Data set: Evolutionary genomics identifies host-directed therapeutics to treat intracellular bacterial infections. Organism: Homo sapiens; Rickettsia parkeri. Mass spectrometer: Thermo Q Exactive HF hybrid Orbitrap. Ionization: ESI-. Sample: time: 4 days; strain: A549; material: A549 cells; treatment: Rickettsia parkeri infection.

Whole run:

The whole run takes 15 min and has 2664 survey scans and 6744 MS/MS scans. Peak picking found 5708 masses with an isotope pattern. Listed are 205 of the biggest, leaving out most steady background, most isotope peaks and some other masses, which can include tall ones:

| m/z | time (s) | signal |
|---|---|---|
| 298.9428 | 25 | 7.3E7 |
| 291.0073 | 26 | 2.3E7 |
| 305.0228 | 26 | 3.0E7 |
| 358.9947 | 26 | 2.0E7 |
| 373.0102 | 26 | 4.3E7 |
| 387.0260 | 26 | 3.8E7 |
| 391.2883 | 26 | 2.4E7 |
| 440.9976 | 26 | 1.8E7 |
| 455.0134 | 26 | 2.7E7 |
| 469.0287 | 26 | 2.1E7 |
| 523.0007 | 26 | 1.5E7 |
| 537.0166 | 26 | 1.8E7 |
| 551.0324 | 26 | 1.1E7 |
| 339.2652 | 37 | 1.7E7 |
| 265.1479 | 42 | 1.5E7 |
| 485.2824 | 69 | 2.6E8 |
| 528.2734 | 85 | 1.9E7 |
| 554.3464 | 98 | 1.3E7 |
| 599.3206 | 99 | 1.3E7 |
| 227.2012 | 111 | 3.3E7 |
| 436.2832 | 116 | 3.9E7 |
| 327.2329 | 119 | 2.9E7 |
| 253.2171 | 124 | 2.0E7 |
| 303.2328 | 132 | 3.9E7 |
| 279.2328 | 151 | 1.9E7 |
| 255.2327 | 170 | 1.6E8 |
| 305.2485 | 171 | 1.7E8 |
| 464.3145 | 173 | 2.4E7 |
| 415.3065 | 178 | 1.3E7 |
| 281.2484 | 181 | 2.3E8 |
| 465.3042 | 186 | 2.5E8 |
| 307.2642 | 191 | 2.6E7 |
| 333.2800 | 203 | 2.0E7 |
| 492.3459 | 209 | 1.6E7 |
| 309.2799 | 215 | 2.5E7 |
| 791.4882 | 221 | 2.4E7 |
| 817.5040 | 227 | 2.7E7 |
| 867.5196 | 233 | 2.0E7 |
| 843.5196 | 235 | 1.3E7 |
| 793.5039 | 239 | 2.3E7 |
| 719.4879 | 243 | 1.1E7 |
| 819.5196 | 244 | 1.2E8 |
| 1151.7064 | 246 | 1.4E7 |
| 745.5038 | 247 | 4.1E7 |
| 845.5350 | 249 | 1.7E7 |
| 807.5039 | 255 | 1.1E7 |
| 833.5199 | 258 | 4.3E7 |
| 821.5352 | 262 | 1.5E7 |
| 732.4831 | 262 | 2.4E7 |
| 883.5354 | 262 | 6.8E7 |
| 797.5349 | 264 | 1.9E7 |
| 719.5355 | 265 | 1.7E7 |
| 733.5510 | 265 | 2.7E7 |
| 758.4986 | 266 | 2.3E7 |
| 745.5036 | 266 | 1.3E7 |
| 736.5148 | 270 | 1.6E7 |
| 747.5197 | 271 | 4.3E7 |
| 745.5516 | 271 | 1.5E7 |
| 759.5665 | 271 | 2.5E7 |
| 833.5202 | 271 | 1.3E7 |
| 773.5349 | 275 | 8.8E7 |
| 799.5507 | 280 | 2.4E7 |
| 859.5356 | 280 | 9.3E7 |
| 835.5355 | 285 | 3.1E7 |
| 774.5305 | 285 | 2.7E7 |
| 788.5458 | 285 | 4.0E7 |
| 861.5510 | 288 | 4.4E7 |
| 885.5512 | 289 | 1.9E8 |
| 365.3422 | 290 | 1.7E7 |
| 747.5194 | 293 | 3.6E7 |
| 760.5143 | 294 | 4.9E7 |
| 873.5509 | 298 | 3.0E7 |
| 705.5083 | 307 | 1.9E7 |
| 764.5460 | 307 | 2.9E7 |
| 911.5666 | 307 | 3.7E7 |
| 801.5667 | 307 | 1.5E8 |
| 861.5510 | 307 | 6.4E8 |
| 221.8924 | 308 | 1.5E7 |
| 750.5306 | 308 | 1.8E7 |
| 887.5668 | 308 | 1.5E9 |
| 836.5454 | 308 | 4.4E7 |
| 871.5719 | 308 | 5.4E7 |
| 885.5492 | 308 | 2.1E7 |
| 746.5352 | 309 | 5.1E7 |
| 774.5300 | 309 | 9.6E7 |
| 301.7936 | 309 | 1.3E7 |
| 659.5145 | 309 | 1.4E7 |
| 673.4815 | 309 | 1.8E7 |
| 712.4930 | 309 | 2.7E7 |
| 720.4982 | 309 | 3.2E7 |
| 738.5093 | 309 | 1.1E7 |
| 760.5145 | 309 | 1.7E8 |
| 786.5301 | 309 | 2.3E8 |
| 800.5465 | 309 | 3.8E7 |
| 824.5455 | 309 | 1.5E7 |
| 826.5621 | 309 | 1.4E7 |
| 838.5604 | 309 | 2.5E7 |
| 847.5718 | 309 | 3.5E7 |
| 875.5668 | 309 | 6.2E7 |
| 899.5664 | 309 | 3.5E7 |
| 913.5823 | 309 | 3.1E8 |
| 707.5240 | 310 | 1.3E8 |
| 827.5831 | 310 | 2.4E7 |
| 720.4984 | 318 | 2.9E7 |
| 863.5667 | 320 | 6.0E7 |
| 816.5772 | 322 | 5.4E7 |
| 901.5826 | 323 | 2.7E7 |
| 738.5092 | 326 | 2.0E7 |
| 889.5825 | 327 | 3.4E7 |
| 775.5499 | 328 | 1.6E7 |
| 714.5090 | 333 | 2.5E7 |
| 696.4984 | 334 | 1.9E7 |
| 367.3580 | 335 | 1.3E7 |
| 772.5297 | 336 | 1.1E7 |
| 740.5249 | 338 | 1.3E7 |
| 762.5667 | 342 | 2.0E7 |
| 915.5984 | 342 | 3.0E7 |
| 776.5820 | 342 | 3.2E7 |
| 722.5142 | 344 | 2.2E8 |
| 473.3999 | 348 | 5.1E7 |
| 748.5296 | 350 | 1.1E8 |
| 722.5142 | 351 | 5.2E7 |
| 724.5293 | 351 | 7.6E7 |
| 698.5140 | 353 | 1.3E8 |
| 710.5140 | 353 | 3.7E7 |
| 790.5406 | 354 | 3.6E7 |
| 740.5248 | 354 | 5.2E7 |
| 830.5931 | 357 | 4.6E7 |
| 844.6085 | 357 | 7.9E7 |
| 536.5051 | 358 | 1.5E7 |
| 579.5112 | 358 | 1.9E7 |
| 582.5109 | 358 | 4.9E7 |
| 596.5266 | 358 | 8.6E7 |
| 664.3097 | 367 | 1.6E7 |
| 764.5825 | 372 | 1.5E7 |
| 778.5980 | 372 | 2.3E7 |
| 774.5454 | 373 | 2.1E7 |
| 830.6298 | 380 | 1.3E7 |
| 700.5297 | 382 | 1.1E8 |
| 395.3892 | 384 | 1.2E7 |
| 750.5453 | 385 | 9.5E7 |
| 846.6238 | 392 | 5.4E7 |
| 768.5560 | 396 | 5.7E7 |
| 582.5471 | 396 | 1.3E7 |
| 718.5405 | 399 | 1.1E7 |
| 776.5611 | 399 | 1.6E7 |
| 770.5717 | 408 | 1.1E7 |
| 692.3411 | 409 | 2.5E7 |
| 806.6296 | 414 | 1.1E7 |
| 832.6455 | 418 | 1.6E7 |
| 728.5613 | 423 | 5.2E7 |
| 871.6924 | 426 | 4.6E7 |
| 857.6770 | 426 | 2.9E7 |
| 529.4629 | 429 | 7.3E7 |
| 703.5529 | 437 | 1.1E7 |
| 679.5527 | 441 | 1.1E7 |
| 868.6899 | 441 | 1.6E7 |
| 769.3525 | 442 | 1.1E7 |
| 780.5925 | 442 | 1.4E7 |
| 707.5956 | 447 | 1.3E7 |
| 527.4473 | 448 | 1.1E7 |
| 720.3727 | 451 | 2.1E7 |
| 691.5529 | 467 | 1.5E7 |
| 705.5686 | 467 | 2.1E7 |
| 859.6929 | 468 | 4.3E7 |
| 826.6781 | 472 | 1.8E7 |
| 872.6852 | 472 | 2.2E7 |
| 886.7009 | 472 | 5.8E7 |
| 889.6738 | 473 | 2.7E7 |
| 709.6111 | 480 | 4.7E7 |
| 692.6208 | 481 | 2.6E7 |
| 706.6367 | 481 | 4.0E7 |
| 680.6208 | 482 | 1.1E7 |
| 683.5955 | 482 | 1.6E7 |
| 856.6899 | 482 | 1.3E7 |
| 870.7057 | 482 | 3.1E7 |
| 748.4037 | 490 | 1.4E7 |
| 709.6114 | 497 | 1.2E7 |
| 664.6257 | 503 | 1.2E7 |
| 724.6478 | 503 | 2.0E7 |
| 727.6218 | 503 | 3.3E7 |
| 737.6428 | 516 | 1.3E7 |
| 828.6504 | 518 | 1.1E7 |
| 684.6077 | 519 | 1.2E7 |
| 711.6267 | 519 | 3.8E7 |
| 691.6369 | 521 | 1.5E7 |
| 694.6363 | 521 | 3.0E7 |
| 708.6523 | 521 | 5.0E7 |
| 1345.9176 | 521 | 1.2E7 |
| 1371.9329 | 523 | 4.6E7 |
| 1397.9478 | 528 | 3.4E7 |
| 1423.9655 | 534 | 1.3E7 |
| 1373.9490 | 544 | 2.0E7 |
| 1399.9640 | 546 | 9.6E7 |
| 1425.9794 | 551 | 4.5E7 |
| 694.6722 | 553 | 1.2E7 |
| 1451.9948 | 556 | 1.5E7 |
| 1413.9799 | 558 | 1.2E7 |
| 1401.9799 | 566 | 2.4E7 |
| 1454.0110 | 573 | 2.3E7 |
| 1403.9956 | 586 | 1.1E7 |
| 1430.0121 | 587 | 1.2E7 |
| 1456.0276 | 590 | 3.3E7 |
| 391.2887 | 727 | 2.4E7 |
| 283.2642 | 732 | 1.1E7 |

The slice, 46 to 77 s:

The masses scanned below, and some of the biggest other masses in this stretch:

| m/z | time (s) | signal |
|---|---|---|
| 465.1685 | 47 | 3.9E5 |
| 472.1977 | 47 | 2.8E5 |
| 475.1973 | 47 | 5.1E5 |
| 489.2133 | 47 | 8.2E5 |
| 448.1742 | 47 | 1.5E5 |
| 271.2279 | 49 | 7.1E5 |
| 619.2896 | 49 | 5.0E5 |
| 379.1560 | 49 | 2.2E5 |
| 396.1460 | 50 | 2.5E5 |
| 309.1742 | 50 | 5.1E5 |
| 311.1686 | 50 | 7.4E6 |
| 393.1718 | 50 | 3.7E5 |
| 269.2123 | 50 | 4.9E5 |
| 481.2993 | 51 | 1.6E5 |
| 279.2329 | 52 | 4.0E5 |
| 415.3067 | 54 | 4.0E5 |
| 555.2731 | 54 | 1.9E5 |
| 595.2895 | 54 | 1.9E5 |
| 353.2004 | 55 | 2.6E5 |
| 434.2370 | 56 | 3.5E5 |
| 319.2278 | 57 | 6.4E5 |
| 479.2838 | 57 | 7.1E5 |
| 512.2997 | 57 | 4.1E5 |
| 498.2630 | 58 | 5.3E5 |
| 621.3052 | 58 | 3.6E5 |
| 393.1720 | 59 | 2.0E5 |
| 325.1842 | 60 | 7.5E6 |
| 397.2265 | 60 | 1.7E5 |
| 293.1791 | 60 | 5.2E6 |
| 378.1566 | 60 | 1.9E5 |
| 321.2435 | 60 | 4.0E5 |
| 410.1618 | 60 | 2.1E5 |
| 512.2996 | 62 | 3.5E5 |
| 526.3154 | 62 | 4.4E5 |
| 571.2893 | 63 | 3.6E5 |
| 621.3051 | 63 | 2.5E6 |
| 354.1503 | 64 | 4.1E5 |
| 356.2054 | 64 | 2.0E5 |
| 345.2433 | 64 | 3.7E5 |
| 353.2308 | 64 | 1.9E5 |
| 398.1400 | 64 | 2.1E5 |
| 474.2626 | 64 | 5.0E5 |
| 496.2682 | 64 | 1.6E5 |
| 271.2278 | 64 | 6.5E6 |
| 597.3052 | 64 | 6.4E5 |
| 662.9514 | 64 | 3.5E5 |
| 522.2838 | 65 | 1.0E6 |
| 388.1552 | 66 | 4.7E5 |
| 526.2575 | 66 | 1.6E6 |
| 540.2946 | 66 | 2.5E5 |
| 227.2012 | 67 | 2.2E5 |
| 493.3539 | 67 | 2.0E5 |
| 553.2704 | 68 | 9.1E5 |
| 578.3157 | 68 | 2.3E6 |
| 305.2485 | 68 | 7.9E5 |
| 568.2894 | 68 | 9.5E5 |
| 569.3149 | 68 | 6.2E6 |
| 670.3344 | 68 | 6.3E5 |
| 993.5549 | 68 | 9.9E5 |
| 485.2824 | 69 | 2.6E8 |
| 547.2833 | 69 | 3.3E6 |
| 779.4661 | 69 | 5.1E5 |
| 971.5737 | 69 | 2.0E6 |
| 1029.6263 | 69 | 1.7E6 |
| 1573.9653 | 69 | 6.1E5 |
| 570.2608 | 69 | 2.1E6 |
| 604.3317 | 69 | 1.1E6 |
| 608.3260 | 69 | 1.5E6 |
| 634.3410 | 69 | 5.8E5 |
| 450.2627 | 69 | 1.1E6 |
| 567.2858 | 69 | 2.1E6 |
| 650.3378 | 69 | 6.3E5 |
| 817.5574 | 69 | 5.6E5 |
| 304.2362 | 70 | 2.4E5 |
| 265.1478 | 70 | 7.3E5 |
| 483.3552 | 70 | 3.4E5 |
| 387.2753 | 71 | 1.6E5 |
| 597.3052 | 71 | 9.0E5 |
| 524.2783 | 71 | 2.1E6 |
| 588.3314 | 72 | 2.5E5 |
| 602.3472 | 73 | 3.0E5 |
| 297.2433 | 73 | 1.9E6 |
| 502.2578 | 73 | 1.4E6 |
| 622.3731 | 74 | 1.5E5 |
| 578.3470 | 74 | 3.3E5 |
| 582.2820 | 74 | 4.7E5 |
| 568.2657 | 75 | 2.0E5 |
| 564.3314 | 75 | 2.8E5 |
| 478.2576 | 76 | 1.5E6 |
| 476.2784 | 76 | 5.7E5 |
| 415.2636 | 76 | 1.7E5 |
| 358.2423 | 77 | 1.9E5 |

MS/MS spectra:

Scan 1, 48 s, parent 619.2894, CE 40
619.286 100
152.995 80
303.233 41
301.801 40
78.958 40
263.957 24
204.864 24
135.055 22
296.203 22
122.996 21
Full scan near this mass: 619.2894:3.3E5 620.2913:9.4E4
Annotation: Tentatively the lipid LPI 20:4 (C29H49O12P, [M-H]-).

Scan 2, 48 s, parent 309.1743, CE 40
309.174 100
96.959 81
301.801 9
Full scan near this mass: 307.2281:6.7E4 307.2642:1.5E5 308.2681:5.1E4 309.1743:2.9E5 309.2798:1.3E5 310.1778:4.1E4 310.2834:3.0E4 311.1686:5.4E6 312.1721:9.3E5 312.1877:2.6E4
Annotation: Composition C14H29O5S-; not identified further. This scan alone may not settle the call.

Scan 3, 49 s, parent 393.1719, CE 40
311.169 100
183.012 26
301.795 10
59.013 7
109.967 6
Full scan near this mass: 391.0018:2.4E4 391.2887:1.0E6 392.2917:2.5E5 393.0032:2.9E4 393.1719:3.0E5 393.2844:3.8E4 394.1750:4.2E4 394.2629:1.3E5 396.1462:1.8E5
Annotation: Ion formula probably C19H30NaO5S-. This ion alone may not settle the call. Confidence 0.55.
Peak formulas, by exact mass: m/z 311.169 C17H27O3S-; m/z 183.012 C8H7O3S-

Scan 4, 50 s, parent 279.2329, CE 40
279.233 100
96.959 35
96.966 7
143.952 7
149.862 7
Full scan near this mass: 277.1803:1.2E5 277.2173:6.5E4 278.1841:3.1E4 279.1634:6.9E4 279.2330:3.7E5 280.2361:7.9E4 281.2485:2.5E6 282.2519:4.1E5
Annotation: Ion formula probably C18H31O2-.

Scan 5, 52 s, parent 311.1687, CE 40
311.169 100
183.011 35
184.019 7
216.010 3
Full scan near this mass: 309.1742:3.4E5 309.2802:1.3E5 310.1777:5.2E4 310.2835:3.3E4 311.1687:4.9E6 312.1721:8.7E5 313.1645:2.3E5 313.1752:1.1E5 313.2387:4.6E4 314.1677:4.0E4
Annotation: Ion C17H27O3S-, likely [M-H]- of C17H28O3S; structure open. Confidence 0.99. Class: Benzene and substituted derivatives.
Chance of each structure for C17H28O3S [M-H]-: 4-undecan-3-ylbenzenesulfonic acid, CCCCCCCCC(CC)c1ccc(S(=O)(=O)O)cc1 0.13; 4-undecan-6-ylbenzenesulfonic acid, CCCCCC(CCCCC)c1ccc(S(=O)(=O)O)cc1 0.11; C11-LAS, CCCCCCC(CCCC)c1ccc(S(=O)(=O)O)cc1 0.07; 4-undecan-2-ylbenzenesulfonic acid, CCCCCCCCCC(C)c1ccc(S(=O)(=O)O)cc1 0.07; other 0.62
Peak formulas, by exact mass: m/z 311.169 precursor; m/z 184.019 C8H8O3S-•; m/z 183.011 C8H7O3S-

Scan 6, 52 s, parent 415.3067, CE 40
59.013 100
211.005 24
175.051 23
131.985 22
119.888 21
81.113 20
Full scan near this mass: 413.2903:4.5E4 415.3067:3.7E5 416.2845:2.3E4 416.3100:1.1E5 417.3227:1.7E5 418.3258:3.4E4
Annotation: Ion formula probably C23H43O6-. This scan alone may not settle the call.

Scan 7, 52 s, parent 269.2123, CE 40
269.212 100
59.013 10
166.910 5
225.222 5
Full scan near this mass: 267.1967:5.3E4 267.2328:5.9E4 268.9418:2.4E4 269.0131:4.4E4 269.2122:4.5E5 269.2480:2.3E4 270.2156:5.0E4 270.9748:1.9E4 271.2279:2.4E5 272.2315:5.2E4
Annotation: Ion formula probably C16H29O3-.

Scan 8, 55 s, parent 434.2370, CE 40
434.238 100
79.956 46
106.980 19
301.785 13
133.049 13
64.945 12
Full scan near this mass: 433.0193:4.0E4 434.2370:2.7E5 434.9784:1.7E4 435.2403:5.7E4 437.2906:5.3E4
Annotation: Composition C24H36NO4S-; not identified further. This scan alone may not settle the call.

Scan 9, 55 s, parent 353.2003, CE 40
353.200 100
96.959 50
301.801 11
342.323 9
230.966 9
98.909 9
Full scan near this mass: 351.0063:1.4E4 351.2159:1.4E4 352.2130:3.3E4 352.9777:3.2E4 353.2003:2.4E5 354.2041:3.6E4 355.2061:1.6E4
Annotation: Ion formula probably C16H33O6S-. This ion alone may not settle the call.

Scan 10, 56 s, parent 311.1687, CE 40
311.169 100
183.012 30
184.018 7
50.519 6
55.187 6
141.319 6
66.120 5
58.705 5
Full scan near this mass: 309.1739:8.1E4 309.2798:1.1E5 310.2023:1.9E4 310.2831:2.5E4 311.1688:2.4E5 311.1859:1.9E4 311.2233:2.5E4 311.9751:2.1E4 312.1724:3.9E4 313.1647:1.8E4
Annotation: Tentatively 4-undecan-3-ylbenzenesulfonic acid, CCCCCCCCC(CC)c1ccc(S(=O)(=O)O)cc1 or a related isomer (C17H28O3S, [M-H]-).

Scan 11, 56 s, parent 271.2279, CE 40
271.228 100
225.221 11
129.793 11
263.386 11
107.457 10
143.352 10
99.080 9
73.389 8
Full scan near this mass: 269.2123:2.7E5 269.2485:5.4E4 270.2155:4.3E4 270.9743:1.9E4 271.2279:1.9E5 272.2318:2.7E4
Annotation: Composition C16H31O3-; not identified further. This scan alone may not settle the call.

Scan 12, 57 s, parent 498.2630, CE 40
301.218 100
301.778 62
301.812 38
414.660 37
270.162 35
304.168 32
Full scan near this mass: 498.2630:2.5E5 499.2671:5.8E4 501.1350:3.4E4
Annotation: Tentatively the lipid LPE 20:5 (C25H42NO7P, [M-H]-). Confidence 0.61.
Peak formulas, by exact mass: m/z 304.168 C14H27NO4P-

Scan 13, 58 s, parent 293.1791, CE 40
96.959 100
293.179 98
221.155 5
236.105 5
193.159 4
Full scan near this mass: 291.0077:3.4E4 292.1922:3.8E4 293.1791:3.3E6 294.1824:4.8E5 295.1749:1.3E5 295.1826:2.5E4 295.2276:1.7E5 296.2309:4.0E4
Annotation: Tentatively Myristyl sulfate, CCCCCCCCCCCCCCOS(=O)(=O)O or a related isomer (C14H30O4S, [M-H]-).

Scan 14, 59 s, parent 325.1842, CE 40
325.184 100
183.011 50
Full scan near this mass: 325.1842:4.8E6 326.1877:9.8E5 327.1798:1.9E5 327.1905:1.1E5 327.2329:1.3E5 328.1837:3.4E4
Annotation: Tentatively 4-dodecan-6-ylbenzenesulfonic acid, CCCCCCC(CCCCC)c1ccc(S(=O)(=O)O)cc1 or a related isomer (C18H30O3S, [M-H]-). Confidence 0.52. Class: Benzene and substituted derivatives.
Peak formulas, by exact mass: m/z 325.184 precursor; m/z 183.011 C8H7O3S-

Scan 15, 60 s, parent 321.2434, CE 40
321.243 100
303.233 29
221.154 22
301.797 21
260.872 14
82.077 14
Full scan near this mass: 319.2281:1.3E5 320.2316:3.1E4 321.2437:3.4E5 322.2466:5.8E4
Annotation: Ion C20H33O3-, likely [M-H]- of C20H34O3; structure open. Confidence 0.83.
Peak formulas, by exact mass: m/z 321.243 precursor; m/z 303.233 C20H31O2-; m/z 221.154 C14H21O2-

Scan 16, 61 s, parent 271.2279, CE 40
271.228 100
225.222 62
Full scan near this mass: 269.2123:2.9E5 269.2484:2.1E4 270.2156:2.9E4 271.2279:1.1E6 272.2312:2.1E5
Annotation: Composition C16H31O3-; not identified further. Confidence 1.00. Class: Fatty Acyls.
Peak formulas, by exact mass: m/z 271.228 precursor; m/z 225.222 C15H29O-

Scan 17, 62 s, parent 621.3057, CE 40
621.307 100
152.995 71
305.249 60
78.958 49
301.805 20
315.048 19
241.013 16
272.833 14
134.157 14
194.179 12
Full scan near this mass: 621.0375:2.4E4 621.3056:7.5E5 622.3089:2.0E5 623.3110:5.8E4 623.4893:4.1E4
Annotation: LPI 20:3, C29H51O12P, [M-H]-; lysophosphatidylinositol by its class-specific fragments. Double-bond position and branching are not determined.
Peak formulas, by exact mass: m/z 621.307 precursor; m/z 315.048 C9H16O10P-; m/z 305.249 C20H33O2-; m/z 241.013 C6H10O8P-

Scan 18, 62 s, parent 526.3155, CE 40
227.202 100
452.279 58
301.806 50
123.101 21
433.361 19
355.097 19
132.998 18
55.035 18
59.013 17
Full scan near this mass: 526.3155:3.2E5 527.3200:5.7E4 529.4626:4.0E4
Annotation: Tentatively the lipid LPC 14:0 or its isomer PC O-14:0 (C22H46NO7P, [M+CH3COO]-). Confidence 0.66.
Peak formulas, by exact mass: m/z 452.279 C21H43NO7P-; m/z 227.202 C14H27O2-; m/z 59.013 C2H3O2-

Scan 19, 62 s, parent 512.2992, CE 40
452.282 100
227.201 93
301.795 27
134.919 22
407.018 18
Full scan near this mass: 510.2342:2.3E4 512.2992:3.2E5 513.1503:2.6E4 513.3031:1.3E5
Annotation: Appears at about the same time as scan 18, and together they fit one molecule, C22H46NO7P, as [M+CH3COO]- there and [M+HCOO]- here. That would make the ion C23H47NO9P-.

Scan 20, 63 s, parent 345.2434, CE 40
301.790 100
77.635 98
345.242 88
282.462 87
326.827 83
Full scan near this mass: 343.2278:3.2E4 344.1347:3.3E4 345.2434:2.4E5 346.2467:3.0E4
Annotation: Ion formula probably C22H33O3-. This scan alone may not settle the call. Much of the strong signal is not assigned to this ion.

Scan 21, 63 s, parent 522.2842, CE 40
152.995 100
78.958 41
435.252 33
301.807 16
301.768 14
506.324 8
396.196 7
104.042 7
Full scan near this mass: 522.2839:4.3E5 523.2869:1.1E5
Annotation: Probably LPS 18:1, C24H46NO9P, as [M-H]-. This scan alone may not settle the call. Confidence 0.86.
Peak formulas, by exact mass: m/z 435.252 C21H40O7P-; m/z 152.995 C3H6O5P-

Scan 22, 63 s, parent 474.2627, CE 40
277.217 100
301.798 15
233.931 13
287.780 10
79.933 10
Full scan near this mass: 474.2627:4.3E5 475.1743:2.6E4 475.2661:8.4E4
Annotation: Probably LPE 18:3, C23H42NO7P, as [M-H]-. Confidence 0.81.
Peak formulas, by exact mass: m/z 277.217 C18H29O2-

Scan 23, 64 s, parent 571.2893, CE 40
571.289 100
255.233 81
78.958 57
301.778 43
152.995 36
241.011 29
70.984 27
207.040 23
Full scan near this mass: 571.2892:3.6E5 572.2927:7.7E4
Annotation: Level 3: LPI 16:0 | C25H49O12P | [M-H]-.
Peak formulas, by exact mass: m/z 571.289 precursor; m/z 255.233 C16H31O2-; m/z 241.011 C6H10O8P-; m/z 152.995 C3H6O5P-; m/z 78.958 O3P-

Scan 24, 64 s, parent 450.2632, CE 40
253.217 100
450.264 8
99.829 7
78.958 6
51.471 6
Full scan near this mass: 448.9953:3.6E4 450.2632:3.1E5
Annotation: Ion C21H41NO7P-, likely [M-H]- of C21H42NO7P; structure open. Confidence 0.99. Class: Glycerophospholipids.
Peak formulas, by exact mass: m/z 450.264 precursor; m/z 253.217 C16H29O2-; m/z 78.958 O3P-

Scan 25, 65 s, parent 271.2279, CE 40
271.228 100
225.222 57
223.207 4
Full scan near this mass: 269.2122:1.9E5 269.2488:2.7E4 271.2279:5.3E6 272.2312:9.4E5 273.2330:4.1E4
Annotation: Composition C16H31O3-; not identified further. Confidence 1.00. Class: Fatty Acyls.
Peak formulas, by exact mass: m/z 271.228 precursor; m/z 225.222 C15H29O-; m/z 223.207 C15H27O-

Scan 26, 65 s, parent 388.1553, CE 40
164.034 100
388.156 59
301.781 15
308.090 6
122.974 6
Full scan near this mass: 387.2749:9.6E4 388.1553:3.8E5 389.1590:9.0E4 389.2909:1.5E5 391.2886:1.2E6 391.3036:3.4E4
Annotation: Ion formula probably C24H22NO4-. This scan alone may not settle the call. Confidence 0.88.
Peak formulas, by exact mass: m/z 388.156 precursor; m/z 164.034 C8H6NO3-

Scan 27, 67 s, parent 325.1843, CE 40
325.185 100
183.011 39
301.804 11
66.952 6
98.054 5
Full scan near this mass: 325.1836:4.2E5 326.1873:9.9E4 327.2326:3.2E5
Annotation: Composition C18H29O3S-; not identified further. This scan alone may not settle the call.

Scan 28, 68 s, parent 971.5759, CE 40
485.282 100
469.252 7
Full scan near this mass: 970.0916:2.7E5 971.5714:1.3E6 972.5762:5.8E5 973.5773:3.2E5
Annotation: Ion C58H85O8P2-, likely [2M-H]- of C29H43O4P; structure open. This ion alone may not settle the call. Confidence 0.83.
Peak formulas, by exact mass: m/z 485.282 C29H42O4P-

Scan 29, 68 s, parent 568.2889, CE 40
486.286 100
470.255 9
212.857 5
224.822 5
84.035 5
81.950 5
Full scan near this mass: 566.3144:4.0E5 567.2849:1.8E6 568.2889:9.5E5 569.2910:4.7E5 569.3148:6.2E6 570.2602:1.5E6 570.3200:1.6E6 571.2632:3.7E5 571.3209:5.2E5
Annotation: Ion formula probably C25H47NO11P-. This ion alone may not settle the call.

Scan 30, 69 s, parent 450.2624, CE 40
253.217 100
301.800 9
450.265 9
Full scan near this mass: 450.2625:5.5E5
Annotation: Ion C21H41NO7P-, likely [M-H]- of C21H42NO7P; structure open. Confidence 0.92. Class: Glycerophospholipids. This scan alone may not settle the call.
Peak formulas, by exact mass: m/z 450.265 precursor; m/z 253.217 C16H29O2-

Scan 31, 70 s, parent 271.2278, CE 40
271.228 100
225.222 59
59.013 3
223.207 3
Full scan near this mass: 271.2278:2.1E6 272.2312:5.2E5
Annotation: Composition C16H31O3-; not identified further. Confidence 1.00. Class: Fatty Acyls.
Peak formulas, by exact mass: m/z 271.228 precursor; m/z 225.222 C15H29O-; m/z 223.207 C15H27O-

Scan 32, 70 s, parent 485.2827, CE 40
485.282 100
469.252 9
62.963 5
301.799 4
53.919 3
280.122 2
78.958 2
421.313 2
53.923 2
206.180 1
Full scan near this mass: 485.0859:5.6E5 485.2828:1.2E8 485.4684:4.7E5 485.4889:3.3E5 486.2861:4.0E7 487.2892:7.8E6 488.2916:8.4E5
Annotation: Comes out with scan 28, and together they fit one molecule, C29H43O4P, as [2M-H]- there and [M-H]- here. The ion is then C29H42O4P-.

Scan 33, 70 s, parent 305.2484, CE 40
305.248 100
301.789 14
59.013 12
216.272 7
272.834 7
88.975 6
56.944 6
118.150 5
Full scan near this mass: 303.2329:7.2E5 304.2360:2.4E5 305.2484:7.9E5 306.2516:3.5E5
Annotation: Ion formula probably C20H33O2-. This scan alone may not settle the call.

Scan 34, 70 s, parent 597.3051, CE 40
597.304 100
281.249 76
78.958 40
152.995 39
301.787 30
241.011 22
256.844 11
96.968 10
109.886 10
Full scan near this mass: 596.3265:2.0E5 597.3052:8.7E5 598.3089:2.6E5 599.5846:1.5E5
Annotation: lysophosphatidylinositol; LPI 18:1; C27H51O12P; [M-H]-. Double-bond position and branching are not determined.
Peak formulas, by exact mass: m/z 597.304 precursor; m/z 241.011 C6H10O8P-; m/z 152.995 C3H6O5P-; m/z 78.958 O3P-

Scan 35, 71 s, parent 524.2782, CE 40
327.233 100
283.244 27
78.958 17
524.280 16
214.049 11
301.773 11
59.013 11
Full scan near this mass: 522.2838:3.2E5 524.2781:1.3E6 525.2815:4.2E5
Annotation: LPE 22:6, C27H44NO7P, [M-H]-; lysophosphatidylethanolamine by its class-specific fragments.
Peak formulas, by exact mass: m/z 524.280 precursor; m/z 327.233 C22H31O2-; m/z 214.049 C5H13NO6P-

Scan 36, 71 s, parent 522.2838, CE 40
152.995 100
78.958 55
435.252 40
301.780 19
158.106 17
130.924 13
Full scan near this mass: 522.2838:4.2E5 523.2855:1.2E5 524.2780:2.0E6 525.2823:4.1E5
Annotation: Probably LPS 18:1, C24H46NO9P, as [M-H]-. Confidence 0.89.
Peak formulas, by exact mass: m/z 435.252 C21H40O7P-; m/z 152.995 C3H6O5P-; m/z 78.958 O3P-

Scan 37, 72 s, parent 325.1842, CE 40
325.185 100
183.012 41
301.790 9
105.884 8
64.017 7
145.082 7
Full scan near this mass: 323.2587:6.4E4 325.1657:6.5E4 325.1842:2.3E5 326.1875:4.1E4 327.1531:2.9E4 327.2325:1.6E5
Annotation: Ion C18H29O3S-, likely [M-H]- of C18H30O3S; structure open. Confidence 0.93. Class: Benzene and substituted derivatives. This scan alone may not settle the call.
Chance of each structure for C18H30O3S [M-H]-: 4-dodecan-2-ylbenzenesulfonic acid, CCCCCCCCCCC(C)c1ccc(S(=O)(=O)O)cc1 0.22; 4-dodecan-3-ylbenzenesulfonic acid, CCCCCCCCCC(CC)c1ccc(S(=O)(=O)O)cc1 0.21; Dodecylbenzenesulfonic acid, CCCCCCCCCCCCc1ccc(S(=O)(=O)O)cc1 0.04; other 0.53
Peak formulas, by exact mass: m/z 325.185 precursor; m/z 183.012 C8H7O3S-

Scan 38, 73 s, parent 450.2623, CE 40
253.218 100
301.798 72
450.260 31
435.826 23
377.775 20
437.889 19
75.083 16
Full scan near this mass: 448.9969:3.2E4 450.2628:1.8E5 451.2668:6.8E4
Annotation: Composition C21H41NO7P-; not identified further. This scan alone may not settle the call.

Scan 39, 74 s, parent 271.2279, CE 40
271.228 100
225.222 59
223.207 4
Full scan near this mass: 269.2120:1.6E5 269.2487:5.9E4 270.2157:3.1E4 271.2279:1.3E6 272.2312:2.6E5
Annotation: Composition C16H31O3-; not identified further. Confidence 1.00. Class: Fatty Acyls.
Peak formulas, by exact mass: m/z 271.228 precursor; m/z 225.222 C15H29O-; m/z 223.207 C15H27O-

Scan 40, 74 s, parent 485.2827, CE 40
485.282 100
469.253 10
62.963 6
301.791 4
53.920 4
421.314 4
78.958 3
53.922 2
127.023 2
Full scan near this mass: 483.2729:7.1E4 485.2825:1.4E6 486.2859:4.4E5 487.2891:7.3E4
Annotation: Appears at about the same time as scan 28, and together they fit one molecule, C29H43O4P, as [2M-H]- there and [M-H]- here. That would make the ion C29H42O4P-.

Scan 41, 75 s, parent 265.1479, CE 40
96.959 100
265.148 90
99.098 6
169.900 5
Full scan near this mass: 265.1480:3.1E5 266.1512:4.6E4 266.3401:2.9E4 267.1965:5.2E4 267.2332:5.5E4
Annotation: Ion formula probably C12H25O4S-.

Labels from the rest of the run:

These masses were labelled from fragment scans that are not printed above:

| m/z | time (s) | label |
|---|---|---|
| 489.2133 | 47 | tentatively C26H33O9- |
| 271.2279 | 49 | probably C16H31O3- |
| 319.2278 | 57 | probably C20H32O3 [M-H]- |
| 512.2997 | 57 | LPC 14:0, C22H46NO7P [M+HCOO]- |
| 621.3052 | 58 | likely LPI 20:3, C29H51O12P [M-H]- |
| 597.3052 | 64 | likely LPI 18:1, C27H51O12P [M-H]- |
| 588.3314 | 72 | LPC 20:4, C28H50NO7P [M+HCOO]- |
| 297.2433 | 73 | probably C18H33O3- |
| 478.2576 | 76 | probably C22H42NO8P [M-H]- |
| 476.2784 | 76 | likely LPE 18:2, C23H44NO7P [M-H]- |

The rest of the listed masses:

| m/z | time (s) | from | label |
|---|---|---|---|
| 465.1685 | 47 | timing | probably [M+Cl]- of the molecule that gives 489.2133 (tentatively C24H30O7) |
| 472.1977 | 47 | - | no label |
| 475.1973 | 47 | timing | probably [M+HCOO]- of the molecule that gives 489.2133 (tentatively C24H30O7) |
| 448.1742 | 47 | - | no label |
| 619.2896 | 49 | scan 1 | tentatively LPI 20:4, C29H49O12P [M-H]- |
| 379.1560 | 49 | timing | probably [M-H+HCOONa]- of the molecule that gives 311.1686 (tentatively 4-undecan-3-ylbenzenesulfonic acid or an isomer), usually a lab contaminant |
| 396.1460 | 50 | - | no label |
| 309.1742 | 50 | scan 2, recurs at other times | probably C14H29O5S- (perhaps background, or a peak's tail) |
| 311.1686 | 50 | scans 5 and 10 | tentatively 4-undecan-3-ylbenzenesulfonic acid or an isomer, C17H28O3S [M-H]-, usually a lab contaminant |
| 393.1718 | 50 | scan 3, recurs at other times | tentatively C19H30NaO5S- (perhaps background, or a peak's tail) |
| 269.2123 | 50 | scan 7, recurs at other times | tentatively C16H29O3- (perhaps background, or a peak's tail) |
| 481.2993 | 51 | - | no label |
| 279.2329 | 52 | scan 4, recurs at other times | tentatively C18H31O2- (perhaps background, or a peak's tail) |
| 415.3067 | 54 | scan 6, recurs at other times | tentatively C23H43O6- (perhaps background, or a peak's tail) |
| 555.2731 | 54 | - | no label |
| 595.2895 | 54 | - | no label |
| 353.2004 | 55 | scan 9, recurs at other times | tentatively C16H33O6S- (perhaps background, or a peak's tail) |
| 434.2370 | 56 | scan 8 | probably C24H36NO4S- |
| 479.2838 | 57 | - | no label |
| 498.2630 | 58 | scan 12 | tentatively LPE 20:5, C25H42NO7P [M-H]- |
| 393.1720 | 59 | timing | probably [M-H+HCOONa]- of the molecule that gives 325.1842 (tentatively 4-dodecan-6-ylbenzenesulfonic acid or an isomer), usually a lab contaminant |
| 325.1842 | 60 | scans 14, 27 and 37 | tentatively 4-dodecan-6-ylbenzenesulfonic acid or an isomer, C18H30O3S [M-H]-, usually a lab contaminant |
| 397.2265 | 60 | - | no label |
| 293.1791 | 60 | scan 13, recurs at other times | tentatively Myristyl sulfate or an isomer, C14H30O4S [M-H]-, usually a lab contaminant (perhaps background, or a peak's tail) |
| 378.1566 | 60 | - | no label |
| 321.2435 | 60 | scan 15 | probably C20H34O3 [M-H]- |
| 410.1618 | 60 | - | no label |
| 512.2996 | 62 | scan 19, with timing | probably [M+HCOO]- of the molecule that gives 526.3154 (tentatively LPC 14:0 or its isomer PC O-14:0) |
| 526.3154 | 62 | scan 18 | tentatively LPC 14:0 or its isomer PC O-14:0, C22H46NO7P [M+CH3COO]- |
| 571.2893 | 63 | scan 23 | LPI 16:0, C25H49O12P [M-H]- |
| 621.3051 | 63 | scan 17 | LPI 20:3, C29H51O12P [M-H]- |
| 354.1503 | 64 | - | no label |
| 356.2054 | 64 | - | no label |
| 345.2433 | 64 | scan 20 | tentatively C22H33O3- (the spectrum may be mixed) |
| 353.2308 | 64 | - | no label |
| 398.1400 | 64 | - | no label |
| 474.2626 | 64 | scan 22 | likely LPE 18:3, C23H42NO7P [M-H]- |
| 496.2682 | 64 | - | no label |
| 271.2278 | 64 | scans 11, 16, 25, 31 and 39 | probably C16H31O3- |
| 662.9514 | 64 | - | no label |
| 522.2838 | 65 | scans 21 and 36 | likely LPS 18:1, C24H46NO9P [M-H]- |
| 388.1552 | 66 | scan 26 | tentatively C24H22NO4- |
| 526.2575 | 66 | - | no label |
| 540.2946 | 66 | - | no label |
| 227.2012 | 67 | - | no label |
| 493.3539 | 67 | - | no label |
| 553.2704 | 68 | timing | probably [M-H+HCOONa]- of the molecule that gives 971.5737 (C29H43O4P) |
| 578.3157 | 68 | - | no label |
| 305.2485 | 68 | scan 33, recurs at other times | tentatively C20H33O2- (perhaps background, or a peak's tail) |
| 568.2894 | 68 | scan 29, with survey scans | probably an isotope peak of 567.2858, and not the ion that its scan alone suggests |
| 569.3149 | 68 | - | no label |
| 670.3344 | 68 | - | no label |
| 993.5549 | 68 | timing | probably [2M+Na-2H]- of the molecule that gives 971.5737 (C29H43O4P) |
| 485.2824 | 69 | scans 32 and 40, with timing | probably [M-H]- of the molecule that gives 971.5737 (C29H43O4P) |
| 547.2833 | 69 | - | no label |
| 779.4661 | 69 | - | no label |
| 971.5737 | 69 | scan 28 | probably C29H43O4P [2M-H]- |
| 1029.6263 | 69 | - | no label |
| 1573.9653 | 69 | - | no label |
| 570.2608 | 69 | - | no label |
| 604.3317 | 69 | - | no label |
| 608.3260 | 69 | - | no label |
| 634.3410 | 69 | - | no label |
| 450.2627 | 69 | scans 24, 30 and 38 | probably C21H42NO7P [M-H]- |
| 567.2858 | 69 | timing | probably [M-H+CH3COONa]- of the molecule that gives 971.5737 (C29H43O4P) |
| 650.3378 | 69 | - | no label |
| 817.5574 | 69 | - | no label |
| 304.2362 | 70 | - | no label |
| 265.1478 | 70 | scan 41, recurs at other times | tentatively C12H25O4S- (perhaps background, or a peak's tail) |
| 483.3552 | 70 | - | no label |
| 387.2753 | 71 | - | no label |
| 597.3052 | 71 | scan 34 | LPI 18:1, C27H51O12P [M-H]- |
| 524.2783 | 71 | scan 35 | LPE 22:6, C27H44NO7P [M-H]- |
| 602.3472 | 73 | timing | probably [M+CH3COO]- of the molecule that gives 588.3314 (LPC 20:4) |
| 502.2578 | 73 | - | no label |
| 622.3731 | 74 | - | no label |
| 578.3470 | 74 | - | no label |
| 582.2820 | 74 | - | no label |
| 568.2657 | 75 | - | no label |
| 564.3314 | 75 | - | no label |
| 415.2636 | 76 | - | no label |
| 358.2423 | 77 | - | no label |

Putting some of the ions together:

- At 47 s, 3 masses probably come from one molecule, C24H30O7: 489.2133 [M+CH3COO]-, 475.1973 [M+HCOO]- and 465.1685 [M+Cl]-.
- At 50 s, 2 masses probably come from one molecule, tentatively 4-undecan-3-ylbenzenesulfonic acid or an isomer (C17H28O3S), usually a lab contaminant: 311.1686 [M-H]- and 379.1560 [M-H+HCOONa]-.
- At 60 s, 2 masses probably come from one molecule, tentatively 4-dodecan-6-ylbenzenesulfonic acid or an isomer (C18H30O3S), usually a lab contaminant: 325.1842 [M-H]- and 393.1720 [M-H+HCOONa]-.
- At 62 s, 2 masses probably come from one molecule, tentatively LPC 14:0 or its isomer PC O-14:0 (C22H46NO7P): 526.3154 [M+CH3COO]- and 512.2996 [M+HCOO]-.
- At 69 s, 5 masses probably come from one molecule, C29H43O4P: 971.5737 [2M-H]-, 485.2824 [M-H]-, 553.2704 [M-H+HCOONa]-, 567.2858 [M-H+CH3COONa]- and 993.5549 [2M+Na-2H]-.
- At 72 s, 2 masses probably come from one molecule, LPC 20:4 (C28H50NO7P): 588.3314 [M+HCOO]- and 602.3472 [M+CH3COO]-.